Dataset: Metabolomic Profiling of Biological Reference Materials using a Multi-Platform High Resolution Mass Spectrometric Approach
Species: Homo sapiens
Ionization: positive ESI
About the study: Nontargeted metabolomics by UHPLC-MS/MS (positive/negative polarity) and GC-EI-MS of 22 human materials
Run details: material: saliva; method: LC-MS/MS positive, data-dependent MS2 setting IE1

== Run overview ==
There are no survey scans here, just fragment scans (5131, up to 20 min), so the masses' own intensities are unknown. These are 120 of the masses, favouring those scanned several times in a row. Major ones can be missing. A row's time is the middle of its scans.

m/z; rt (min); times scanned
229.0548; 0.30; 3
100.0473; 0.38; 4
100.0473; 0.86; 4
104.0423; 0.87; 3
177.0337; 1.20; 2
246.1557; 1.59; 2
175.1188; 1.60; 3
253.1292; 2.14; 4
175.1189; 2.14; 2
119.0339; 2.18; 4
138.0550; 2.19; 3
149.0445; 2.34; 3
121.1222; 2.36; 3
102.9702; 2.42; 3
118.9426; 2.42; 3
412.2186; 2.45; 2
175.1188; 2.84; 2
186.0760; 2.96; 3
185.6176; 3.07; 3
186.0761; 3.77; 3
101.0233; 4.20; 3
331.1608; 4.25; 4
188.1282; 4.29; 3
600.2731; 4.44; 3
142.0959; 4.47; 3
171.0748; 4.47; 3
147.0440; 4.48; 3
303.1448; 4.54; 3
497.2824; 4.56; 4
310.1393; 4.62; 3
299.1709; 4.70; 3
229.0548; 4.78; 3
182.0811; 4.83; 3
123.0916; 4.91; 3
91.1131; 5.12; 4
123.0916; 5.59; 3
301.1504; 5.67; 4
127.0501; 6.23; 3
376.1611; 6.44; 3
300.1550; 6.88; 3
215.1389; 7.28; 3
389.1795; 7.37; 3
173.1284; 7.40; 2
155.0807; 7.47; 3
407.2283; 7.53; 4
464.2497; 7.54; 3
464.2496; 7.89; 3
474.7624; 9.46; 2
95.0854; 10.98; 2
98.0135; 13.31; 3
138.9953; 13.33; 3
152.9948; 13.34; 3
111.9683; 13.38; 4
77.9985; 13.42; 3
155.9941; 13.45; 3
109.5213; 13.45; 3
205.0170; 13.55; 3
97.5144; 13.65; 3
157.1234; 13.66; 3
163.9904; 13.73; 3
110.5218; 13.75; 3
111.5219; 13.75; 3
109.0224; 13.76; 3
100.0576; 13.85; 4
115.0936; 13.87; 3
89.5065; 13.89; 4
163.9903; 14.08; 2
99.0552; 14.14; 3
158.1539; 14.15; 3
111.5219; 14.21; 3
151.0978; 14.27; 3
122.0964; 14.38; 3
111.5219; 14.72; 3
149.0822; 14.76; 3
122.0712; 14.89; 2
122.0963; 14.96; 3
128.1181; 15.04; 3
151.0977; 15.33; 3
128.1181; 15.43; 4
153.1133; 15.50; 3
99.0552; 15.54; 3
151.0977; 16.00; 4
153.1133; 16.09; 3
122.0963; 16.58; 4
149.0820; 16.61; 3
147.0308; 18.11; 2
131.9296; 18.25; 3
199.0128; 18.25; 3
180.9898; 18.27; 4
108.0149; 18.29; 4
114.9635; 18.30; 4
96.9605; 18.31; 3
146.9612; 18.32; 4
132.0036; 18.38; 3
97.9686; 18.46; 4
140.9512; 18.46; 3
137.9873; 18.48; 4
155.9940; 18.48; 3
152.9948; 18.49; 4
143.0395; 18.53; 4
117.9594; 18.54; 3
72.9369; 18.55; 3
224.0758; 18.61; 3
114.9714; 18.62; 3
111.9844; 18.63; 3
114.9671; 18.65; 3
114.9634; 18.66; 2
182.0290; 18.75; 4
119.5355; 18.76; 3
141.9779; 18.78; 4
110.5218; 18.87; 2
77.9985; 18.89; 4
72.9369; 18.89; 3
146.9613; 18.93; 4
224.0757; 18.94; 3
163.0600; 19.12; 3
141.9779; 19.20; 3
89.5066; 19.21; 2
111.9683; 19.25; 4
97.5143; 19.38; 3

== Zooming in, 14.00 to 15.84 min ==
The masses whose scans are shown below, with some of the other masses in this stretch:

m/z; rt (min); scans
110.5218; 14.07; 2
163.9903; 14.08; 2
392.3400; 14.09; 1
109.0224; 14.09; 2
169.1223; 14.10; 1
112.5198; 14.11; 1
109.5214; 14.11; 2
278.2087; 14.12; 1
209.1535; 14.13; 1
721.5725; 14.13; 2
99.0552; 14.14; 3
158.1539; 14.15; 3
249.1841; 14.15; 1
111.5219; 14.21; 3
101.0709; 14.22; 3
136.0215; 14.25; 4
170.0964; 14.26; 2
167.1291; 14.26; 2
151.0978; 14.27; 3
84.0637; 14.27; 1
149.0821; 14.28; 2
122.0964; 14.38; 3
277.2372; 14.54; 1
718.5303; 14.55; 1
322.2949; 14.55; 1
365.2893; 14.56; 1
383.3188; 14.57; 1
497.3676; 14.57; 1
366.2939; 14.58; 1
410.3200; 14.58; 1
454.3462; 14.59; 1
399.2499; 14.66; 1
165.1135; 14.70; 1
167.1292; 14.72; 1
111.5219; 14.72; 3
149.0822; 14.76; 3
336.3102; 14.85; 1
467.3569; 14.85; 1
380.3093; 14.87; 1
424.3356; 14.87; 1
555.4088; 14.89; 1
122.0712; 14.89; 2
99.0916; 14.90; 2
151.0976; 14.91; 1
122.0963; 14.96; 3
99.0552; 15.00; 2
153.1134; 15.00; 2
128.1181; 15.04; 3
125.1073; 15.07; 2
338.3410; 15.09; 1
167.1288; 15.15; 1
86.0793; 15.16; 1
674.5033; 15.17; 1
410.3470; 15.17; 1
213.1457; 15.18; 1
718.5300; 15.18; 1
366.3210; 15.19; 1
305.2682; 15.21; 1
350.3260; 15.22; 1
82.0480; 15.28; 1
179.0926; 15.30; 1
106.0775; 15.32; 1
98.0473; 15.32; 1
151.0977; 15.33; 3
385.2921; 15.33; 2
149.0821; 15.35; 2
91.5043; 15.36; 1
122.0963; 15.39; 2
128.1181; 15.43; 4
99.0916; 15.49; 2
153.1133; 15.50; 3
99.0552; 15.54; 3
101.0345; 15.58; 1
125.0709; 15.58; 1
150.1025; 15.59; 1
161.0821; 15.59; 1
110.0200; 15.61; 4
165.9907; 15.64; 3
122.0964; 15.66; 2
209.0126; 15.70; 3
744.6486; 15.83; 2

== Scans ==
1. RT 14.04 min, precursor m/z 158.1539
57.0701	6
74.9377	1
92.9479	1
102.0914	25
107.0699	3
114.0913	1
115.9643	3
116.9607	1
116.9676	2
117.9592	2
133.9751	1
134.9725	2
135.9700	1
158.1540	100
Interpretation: C9H20NO+; most likely C9H19NO as [M+H]+. No structure assigned. This scan alone may not settle the call. Confidence 0.87.
Possible structures for C9H19NO [M+H]+ (probability):
- N,N-dibutylformamide, CCCCN(C=O)CCCC (16%)
- N-(2-methylpropyl)pentanamide, CCCCC(=O)NCC(C)C (4%)
- not listed (80%)
Annotated peaks:
- 158.1540 C9H20NO+ (precursor)
- 114.0913 C6H12NO+ (C3H8 lost)
- 102.0914 C5H12NO+ (C4H8 lost)
- 57.0701 C4H9+

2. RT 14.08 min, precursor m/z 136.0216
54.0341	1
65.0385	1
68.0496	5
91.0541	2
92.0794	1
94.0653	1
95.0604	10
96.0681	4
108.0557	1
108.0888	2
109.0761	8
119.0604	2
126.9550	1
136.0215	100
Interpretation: Ion formula probably C7H6NS+. The call may need more than this one scan.

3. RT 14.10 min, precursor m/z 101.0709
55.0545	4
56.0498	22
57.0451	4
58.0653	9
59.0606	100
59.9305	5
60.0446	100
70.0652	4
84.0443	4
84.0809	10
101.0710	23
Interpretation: Ion formula probably C4H9N2O+. Confidence 0.88.
Annotated peaks:
- 101.0710 C4H9N2O+ (precursor)
- 84.0443 C4H6NO+ (NH3 lost)
- 60.0446 C2H6NO+ (C2H3N lost)
- 59.0606 C2H7N2+ (C2H2O lost)
- 58.0653 C3H8N+ (HNCO lost)
- 56.0498 C3H6N+ (CH3NO lost)

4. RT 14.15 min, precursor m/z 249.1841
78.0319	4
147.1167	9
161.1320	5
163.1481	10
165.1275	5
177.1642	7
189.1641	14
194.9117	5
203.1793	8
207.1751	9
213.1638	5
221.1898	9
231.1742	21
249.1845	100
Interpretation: Ion formula probably C16H25O2+. This scan alone may not settle the call. Confidence 0.88.
Annotated peaks:
- 249.1845 C16H25O2+ (precursor)
- 231.1742 C16H23O+ (H2O lost)
- 221.1898 C15H25O+ (CO lost)
- 213.1638 C16H21+ (2 H2O lost)
- 207.1751 C14H23O+ (C2H2O lost)
- 203.1793 C15H23+ (CH2O2 lost)
- 189.1641 C14H21+ (C2H4O2 lost)
- 177.1642 C13H21+ (C3H4O2 lost)
- 165.1275 C11H17O+ (C5H8O lost)
- 163.1481 C12H19+ (C4H6O2 lost)
- 161.1320 C12H17+ (C4H8O2 lost)
- 147.1167 C11H15+

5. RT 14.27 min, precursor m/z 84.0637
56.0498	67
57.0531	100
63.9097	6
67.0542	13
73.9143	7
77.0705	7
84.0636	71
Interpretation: Composition C4H7N2+; not identified further. The selected precursor is its M+1 isotope peak.

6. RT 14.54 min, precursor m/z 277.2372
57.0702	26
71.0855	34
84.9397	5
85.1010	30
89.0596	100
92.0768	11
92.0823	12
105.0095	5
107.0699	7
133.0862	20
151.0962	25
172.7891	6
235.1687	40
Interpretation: Tentatively 2-[2-(2-nonoxyethoxy)ethoxy]ethanol, CCCCCCCCCOCCOCCOCCO (C15H32O4, [M+H]+). Confidence 0.61. Likely class: Organooxygen compounds.
Possible structures for C15H32O4 [M+H]+ (probability):
- 2-[2-(2-nonoxyethoxy)ethoxy]ethanol, CCCCCCCCCOCCOCCOCCO (61%)
- not listed (39%)
Annotated peaks:
- 151.0962 C6H15O4+
- 107.0699 C4H11O3+
- 85.1010 C6H13+
- 71.0855 C5H11+
- 57.0702 C4H9+

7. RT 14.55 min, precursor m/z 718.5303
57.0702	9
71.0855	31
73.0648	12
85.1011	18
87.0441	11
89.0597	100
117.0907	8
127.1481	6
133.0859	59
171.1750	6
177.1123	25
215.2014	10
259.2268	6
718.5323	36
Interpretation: [M+NH4]+ of C35H72O13; a weak lead is CCCCCCCCCCCOCCOCCOCCOCCOCCOCCOCCOCCOCCOCCOCCOCCO or something close to it. Confidence 0.52. Likely class: Organooxygen compounds.
Possible structures for C35H72O13 [M+NH4]+ (probability):
- CCCCCCCCCCCOCCOCCOCCOCCOCCOCCOCCOCCOCCOCCOCCOCCO (29%)
- not listed (71%)
Annotated peaks:
- 718.5323 C35H76NO13+ (precursor)
- 259.2268 C15H31O3+
- 215.2014 C13H27O2+
- 177.1123 C8H17O4+
- 171.1750 C11H23O+
- 133.0859 C6H13O3+
- 127.1481 C9H19+
- 117.0907 C6H13O2+
- 89.0597 C4H9O2+
- 87.0441 C4H7O2+
- 85.1011 C6H13+
- 73.0648 C4H9O+
- 71.0855 C5H11+
- 57.0702 C4H9+

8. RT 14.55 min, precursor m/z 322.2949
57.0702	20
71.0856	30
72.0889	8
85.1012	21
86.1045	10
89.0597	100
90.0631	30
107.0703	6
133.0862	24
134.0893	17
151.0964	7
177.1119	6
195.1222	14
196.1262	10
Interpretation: Ion formula probably C17H40NO4+. The call may need more than this one scan. Confidence 0.70.
Possible structures for C17H36O4 [M+NH4]+ (probability):
- 2-[2-(2-undecoxyethoxy)ethoxy]ethanol, CCCCCCCCCCCOCCOCCOCCO (44%)
- not listed (56%)
Annotated peaks:
- 151.0964 C6H15O4+
- 107.0703 C4H11O3+
- 85.1012 C6H13+
- 71.0856 C5H11+
- 57.0702 C4H9+

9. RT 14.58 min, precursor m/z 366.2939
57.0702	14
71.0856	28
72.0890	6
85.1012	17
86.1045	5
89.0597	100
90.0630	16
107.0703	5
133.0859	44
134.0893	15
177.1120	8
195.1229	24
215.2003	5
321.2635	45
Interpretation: Ion formula probably C19H41O6+. The selected precursor is its M+1 isotope peak. Confidence 0.73.

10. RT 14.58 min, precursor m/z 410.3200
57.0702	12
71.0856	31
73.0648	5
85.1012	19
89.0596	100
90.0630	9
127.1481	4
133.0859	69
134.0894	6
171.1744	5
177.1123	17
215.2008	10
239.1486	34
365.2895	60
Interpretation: Ion formula probably C21H45O7+. The selected precursor is its M+1 isotope peak. Confidence 0.64.

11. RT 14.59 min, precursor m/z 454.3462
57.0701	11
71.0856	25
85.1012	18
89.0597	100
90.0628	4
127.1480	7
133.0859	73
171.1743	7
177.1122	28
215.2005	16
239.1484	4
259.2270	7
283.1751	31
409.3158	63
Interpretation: Ion formula probably C23H49O8+. The selected precursor is its M+1 isotope peak. Confidence 0.66.

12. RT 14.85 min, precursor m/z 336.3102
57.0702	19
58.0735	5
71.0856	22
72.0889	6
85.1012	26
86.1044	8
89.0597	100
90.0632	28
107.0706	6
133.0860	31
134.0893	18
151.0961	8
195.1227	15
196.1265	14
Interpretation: Low-mass fragments fit 133.0860 C6H13O3+, 107.0706 C4H11O3+, 89.0597 C4H9O2+, 85.1012 C6H13+, 71.0856 C5H11+, 57.0702 C4H9+.

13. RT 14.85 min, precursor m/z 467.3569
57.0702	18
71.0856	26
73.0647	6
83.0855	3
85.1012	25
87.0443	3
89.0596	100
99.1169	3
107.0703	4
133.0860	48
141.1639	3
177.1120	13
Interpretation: [M+H]+ of C24H50O8; a weak lead is CCCCCCCCCCOCCOCCOCCOCCOCCOCCOCCO or something close to it. Confidence 0.55. Likely class: Organooxygen compounds.
Annotated peaks:
- 177.1120 C8H17O4+
- 133.0860 C6H13O3+
- 107.0703 C4H11O3+
- 89.0596 C4H9O2+
- 85.1012 C6H13+
- 73.0647 C4H9O+
- 71.0856 C5H11+
- 57.0702 C4H9+

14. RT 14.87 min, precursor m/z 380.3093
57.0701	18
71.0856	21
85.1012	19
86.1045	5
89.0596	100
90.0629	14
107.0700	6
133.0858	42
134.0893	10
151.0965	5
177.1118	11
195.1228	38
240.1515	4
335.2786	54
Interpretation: C20H43O6+; most likely C20H42O6 as [M+H]+. No structure assigned. Confidence 0.81. Likely class: Organooxygen compounds. The selected precursor is its M+1 isotope peak.

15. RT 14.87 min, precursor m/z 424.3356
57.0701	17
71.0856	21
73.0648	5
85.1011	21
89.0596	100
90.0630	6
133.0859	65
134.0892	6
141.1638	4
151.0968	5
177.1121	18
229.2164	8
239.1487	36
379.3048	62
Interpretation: Ion formula probably C22H47O7+. The selected precursor is its M+1 isotope peak. Confidence 0.67.

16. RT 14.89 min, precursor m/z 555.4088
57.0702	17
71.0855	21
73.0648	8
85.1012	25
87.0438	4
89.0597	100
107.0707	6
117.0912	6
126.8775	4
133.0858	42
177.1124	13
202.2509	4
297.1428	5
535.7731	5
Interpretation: [M+H]+ of C28H58O10; a weak lead is CCCCCCCCCCOCCOCCOCCOCCOCCOCCOCCOCCOCCO or something close to it. Confidence 0.52. Likely class: Organooxygen compounds.
Annotated peaks:
- 177.1124 C8H17O4+
- 133.0858 C6H13O3+
- 117.0912 C6H13O2+
- 107.0707 C4H11O3+
- 89.0597 C4H9O2+
- 87.0438 C4H7O2+
- 85.1012 C6H13+
- 73.0648 C4H9O+
- 71.0855 C5H11+
- 57.0702 C4H9+

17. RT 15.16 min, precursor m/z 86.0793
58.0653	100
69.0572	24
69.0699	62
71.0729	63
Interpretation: Ion formula probably C4H9N2+. The selected precursor is its M+1 isotope peak.

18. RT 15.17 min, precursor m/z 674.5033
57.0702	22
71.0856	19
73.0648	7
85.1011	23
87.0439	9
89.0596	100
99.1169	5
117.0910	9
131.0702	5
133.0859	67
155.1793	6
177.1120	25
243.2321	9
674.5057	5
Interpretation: [M+NH4]+ of C33H68O12; a weak lead is CCCCCCCCCCCOCCOCCOCCOCCOCCOCCOCCOCCOCCOCCOCCO or something close to it. Confidence 0.53. Likely class: Organooxygen compounds.
Possible structures for C33H68O12 [M+NH4]+ (probability):
- CCCCCCCCCCCOCCOCCOCCOCCOCCOCCOCCOCCOCCOCCOCCO (38%)
- not listed (62%)
Annotated peaks:
- 674.5057 C33H72NO12+ (precursor)
- 243.2321 C15H31O2+
- 177.1120 C8H17O4+
- 155.1793 C11H23+
- 133.0859 C6H13O3+
- 131.0702 C6H11O3+
- 117.0910 C6H13O2+
- 99.1169 C7H15+
- 89.0596 C4H9O2+
- 87.0439 C4H7O2+
- 85.1011 C6H13+
- 73.0648 C4H9O+
- 71.0856 C5H11+
- 57.0702 C4H9+

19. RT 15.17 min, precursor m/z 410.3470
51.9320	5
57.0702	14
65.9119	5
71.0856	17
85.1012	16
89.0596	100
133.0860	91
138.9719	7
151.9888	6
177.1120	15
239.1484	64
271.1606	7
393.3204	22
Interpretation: [M+NH4]+ of C21H44O6; a weak lead is 2-[2-[2-[2-(2-undecoxyethoxy)ethoxy]ethoxy]ethoxy]ethanol, CCCCCCCCCCCOCCOCCOCCOCCOCCO or something close to it. Confidence 0.64. Likely class: Organooxygen compounds.
Annotated peaks:
- 393.3204 C21H45O6+ (NH3 lost)
- 239.1484 C10H23O6+
- 85.1012 C6H13+
- 71.0856 C5H11+
- 57.0702 C4H9+

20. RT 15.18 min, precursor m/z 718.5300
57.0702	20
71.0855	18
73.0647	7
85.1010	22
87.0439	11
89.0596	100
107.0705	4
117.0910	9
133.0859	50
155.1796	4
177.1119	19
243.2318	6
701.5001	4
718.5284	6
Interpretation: [M+NH4]+ of C35H72O13; a weak lead is CCCCCCCCCCCOCCOCCOCCOCCOCCOCCOCCOCCOCCOCCOCCOCCO or something close to it. Confidence 0.53. Likely class: Organooxygen compounds.
Possible structures for C35H72O13 [M+NH4]+ (probability):
- CCCCCCCCCCCOCCOCCOCCOCCOCCOCCOCCOCCOCCOCCOCCOCCO (30%)
- not listed (70%)
Annotated peaks:
- 718.5284 C35H76NO13+ (precursor)
- 243.2318 C15H31O2+
- 177.1119 C8H17O4+
- 155.1796 C11H23+
- 133.0859 C6H13O3+
- 117.0910 C6H13O2+
- 89.0596 C4H9O2+
- 87.0439 C4H7O2+
- 85.1010 C6H13+
- 73.0647 C4H9O+
- 71.0855 C5H11+
- 57.0702 C4H9+

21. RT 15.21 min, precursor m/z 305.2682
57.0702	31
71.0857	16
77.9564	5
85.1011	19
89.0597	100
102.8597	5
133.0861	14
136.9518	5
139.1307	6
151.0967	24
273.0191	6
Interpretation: Likely 2-[2-(2-undecoxyethoxy)ethoxy]ethanol, CCCCCCCCCCCOCCOCCOCCO or a close isomer (C17H36O4, [M+H]+). Confidence 0.70. Likely class: Organooxygen compounds.
Annotated peaks:
- 151.0967 C6H15O4+
- 85.1011 C6H13+
- 71.0857 C5H11+
- 57.0702 C4H9+

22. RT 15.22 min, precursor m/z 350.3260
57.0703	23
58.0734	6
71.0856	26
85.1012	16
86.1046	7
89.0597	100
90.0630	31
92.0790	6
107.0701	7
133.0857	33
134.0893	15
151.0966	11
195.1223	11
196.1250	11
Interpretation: C19H44NO4+; most likely C19H40O4 as [M+NH4]+. No structure assigned. Confidence 0.82. Likely class: Organooxygen compounds.
Possible structures for C19H40O4 [M+NH4]+ (probability):
- 2-[2-(2-tridecoxyethoxy)ethoxy]ethanol, CCCCCCCCCCCCCOCCOCCOCCO (45%)
- not listed (55%)
Annotated peaks:
- 151.0966 C6H15O4+
- 107.0701 C4H11O3+
- 85.1012 C6H13+
- 71.0856 C5H11+
- 57.0703 C4H9+

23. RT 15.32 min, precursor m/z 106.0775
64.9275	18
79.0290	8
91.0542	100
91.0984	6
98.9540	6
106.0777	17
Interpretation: Low-mass fragments fit 91.0542 C7H7+.

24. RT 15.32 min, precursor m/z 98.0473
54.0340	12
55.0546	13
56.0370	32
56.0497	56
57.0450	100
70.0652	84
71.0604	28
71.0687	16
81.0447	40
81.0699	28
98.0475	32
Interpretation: Losses from the precursor: C2H2O to 56.0370. Low-mass fragments fit 81.0447 C4H5N2+, 57.0450 C2H5N2+, 56.0497 C3H6N+, 54.0340 C3H4N+.

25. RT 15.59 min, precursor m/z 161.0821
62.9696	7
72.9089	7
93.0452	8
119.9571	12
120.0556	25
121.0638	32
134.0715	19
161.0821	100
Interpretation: Composition C8H9N4+; not identified further. Confidence 1.00.
Annotated peaks:
- 161.0821 C8H9N4+ (precursor)
- 134.0715 C7H8N3+ (HCN lost)
- 121.0638 C6H7N3+•
- 120.0556 C6H6N3+ (C2H3N lost)
- 93.0452 C5H5N2+ (C3H4N2 lost)

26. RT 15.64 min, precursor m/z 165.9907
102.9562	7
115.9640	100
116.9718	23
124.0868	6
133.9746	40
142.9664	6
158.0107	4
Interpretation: Likely inorganic or metal-containing ion. Confidence 0.80.

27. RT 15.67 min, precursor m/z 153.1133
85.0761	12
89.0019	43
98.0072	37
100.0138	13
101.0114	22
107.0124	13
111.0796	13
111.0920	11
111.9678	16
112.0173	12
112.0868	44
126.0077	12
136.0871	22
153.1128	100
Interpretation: Composition C7H13N4+; not identified further.

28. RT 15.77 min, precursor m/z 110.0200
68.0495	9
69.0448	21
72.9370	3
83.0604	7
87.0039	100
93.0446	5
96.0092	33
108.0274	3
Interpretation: Likely inorganic or metal-containing ion. This scan alone may not settle the call. Confidence 0.90.

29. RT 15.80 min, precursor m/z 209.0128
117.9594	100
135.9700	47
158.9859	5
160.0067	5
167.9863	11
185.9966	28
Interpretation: Likely inorganic or metal-containing ion. Confidence 0.80.

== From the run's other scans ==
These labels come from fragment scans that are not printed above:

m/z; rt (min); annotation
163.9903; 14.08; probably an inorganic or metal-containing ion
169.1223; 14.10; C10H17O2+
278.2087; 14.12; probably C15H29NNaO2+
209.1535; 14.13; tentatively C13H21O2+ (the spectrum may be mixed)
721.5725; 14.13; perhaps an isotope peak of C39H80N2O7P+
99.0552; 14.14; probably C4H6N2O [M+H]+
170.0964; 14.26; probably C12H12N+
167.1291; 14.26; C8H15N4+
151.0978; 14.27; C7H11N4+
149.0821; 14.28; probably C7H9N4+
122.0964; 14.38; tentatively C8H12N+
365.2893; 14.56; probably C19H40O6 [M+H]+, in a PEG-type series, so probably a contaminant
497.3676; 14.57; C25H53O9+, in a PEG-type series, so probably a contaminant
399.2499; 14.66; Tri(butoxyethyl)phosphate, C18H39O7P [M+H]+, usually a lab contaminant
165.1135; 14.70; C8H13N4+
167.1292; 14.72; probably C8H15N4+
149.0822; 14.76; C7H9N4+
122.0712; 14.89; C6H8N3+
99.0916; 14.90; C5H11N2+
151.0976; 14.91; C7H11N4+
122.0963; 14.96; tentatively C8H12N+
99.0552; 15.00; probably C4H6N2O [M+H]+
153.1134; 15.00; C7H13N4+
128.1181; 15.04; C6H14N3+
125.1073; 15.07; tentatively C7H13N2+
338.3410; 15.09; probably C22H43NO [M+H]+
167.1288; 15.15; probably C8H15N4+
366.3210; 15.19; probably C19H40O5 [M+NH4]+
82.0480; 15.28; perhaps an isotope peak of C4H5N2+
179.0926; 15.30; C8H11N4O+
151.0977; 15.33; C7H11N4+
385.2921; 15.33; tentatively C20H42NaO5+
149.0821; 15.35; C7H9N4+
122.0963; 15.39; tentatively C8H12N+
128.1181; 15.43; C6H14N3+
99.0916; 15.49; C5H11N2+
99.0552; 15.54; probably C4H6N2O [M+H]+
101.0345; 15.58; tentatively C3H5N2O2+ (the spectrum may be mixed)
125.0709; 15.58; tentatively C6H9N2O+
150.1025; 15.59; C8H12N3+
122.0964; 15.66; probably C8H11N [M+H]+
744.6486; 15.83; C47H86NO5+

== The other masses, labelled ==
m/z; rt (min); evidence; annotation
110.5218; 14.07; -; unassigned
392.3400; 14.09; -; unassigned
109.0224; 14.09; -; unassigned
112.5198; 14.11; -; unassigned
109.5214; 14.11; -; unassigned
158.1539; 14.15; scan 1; probably C9H19NO [M+H]+
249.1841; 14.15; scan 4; tentatively C16H25O2+
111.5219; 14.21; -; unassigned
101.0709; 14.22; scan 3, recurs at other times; tentatively C4H9N2O+ (perhaps background, or a peak's tail)
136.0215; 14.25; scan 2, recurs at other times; tentatively C7H6NS+ (perhaps background, or a peak's tail)
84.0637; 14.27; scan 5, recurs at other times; perhaps an isotope peak of C4H7N2+ (perhaps background, or a peak's tail)
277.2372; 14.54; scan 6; tentatively 2-[2-(2-nonoxyethoxy)ethoxy]ethanol, C15H32O4 [M+H]+, usually a lab contaminant
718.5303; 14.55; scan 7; tentatively CCCCCCCCCCCOCCOCCOCCOCCOCCOCCOCCOCCOCCOCCOCCOCCO or an isomer, C35H72O13 [M+NH4]+, usually a lab contaminant
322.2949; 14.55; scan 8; tentatively C17H40NO4+
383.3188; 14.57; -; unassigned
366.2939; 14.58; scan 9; perhaps an isotope peak of C19H41O6+
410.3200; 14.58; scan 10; perhaps an isotope peak of C21H45O7+
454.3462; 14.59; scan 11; perhaps an isotope peak of C23H49O8+
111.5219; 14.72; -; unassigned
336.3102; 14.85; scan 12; unassigned
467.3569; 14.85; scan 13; tentatively CCCCCCCCCCOCCOCCOCCOCCOCCOCCOCCO or an isomer, C24H50O8 [M+H]+, usually a lab contaminant
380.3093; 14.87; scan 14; perhaps an isotope peak of C20H43O6+
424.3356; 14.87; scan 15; perhaps an isotope peak of C22H47O7+
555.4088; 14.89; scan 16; tentatively CCCCCCCCCCOCCOCCOCCOCCOCCOCCOCCOCCOCCO or an isomer, C28H58O10 [M+H]+, usually a lab contaminant
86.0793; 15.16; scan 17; perhaps an isotope peak of C4H9N2+
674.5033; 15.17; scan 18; tentatively CCCCCCCCCCCOCCOCCOCCOCCOCCOCCOCCOCCOCCOCCOCCO or an isomer, C33H68O12 [M+NH4]+, usually a lab contaminant
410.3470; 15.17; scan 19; tentatively 2-[2-[2-[2-(2-undecoxyethoxy)ethoxy]ethoxy]ethoxy]ethanol or an isomer, C21H44O6 [M+NH4]+, usually a lab contaminant
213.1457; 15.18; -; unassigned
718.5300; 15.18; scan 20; tentatively CCCCCCCCCCCOCCOCCOCCOCCOCCOCCOCCOCCOCCOCCOCCOCCO or an isomer, C35H72O13 [M+NH4]+, usually a lab contaminant
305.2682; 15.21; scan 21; likely 2-[2-(2-undecoxyethoxy)ethoxy]ethanol or an isomer, C17H36O4 [M+H]+, usually a lab contaminant
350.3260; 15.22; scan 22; probably C19H40O4 [M+NH4]+
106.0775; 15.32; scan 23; unassigned
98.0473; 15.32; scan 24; unassigned
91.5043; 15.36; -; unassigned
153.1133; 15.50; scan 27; probably C7H13N4+
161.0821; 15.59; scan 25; C8H9N4+
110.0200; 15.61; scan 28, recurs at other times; probably an inorganic or metal-containing ion (perhaps background, or a peak's tail)
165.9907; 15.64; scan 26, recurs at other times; probably an inorganic or metal-containing ion (perhaps background, or a peak's tail)
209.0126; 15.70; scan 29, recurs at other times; probably an inorganic or metal-containing ion (perhaps background, or a peak's tail)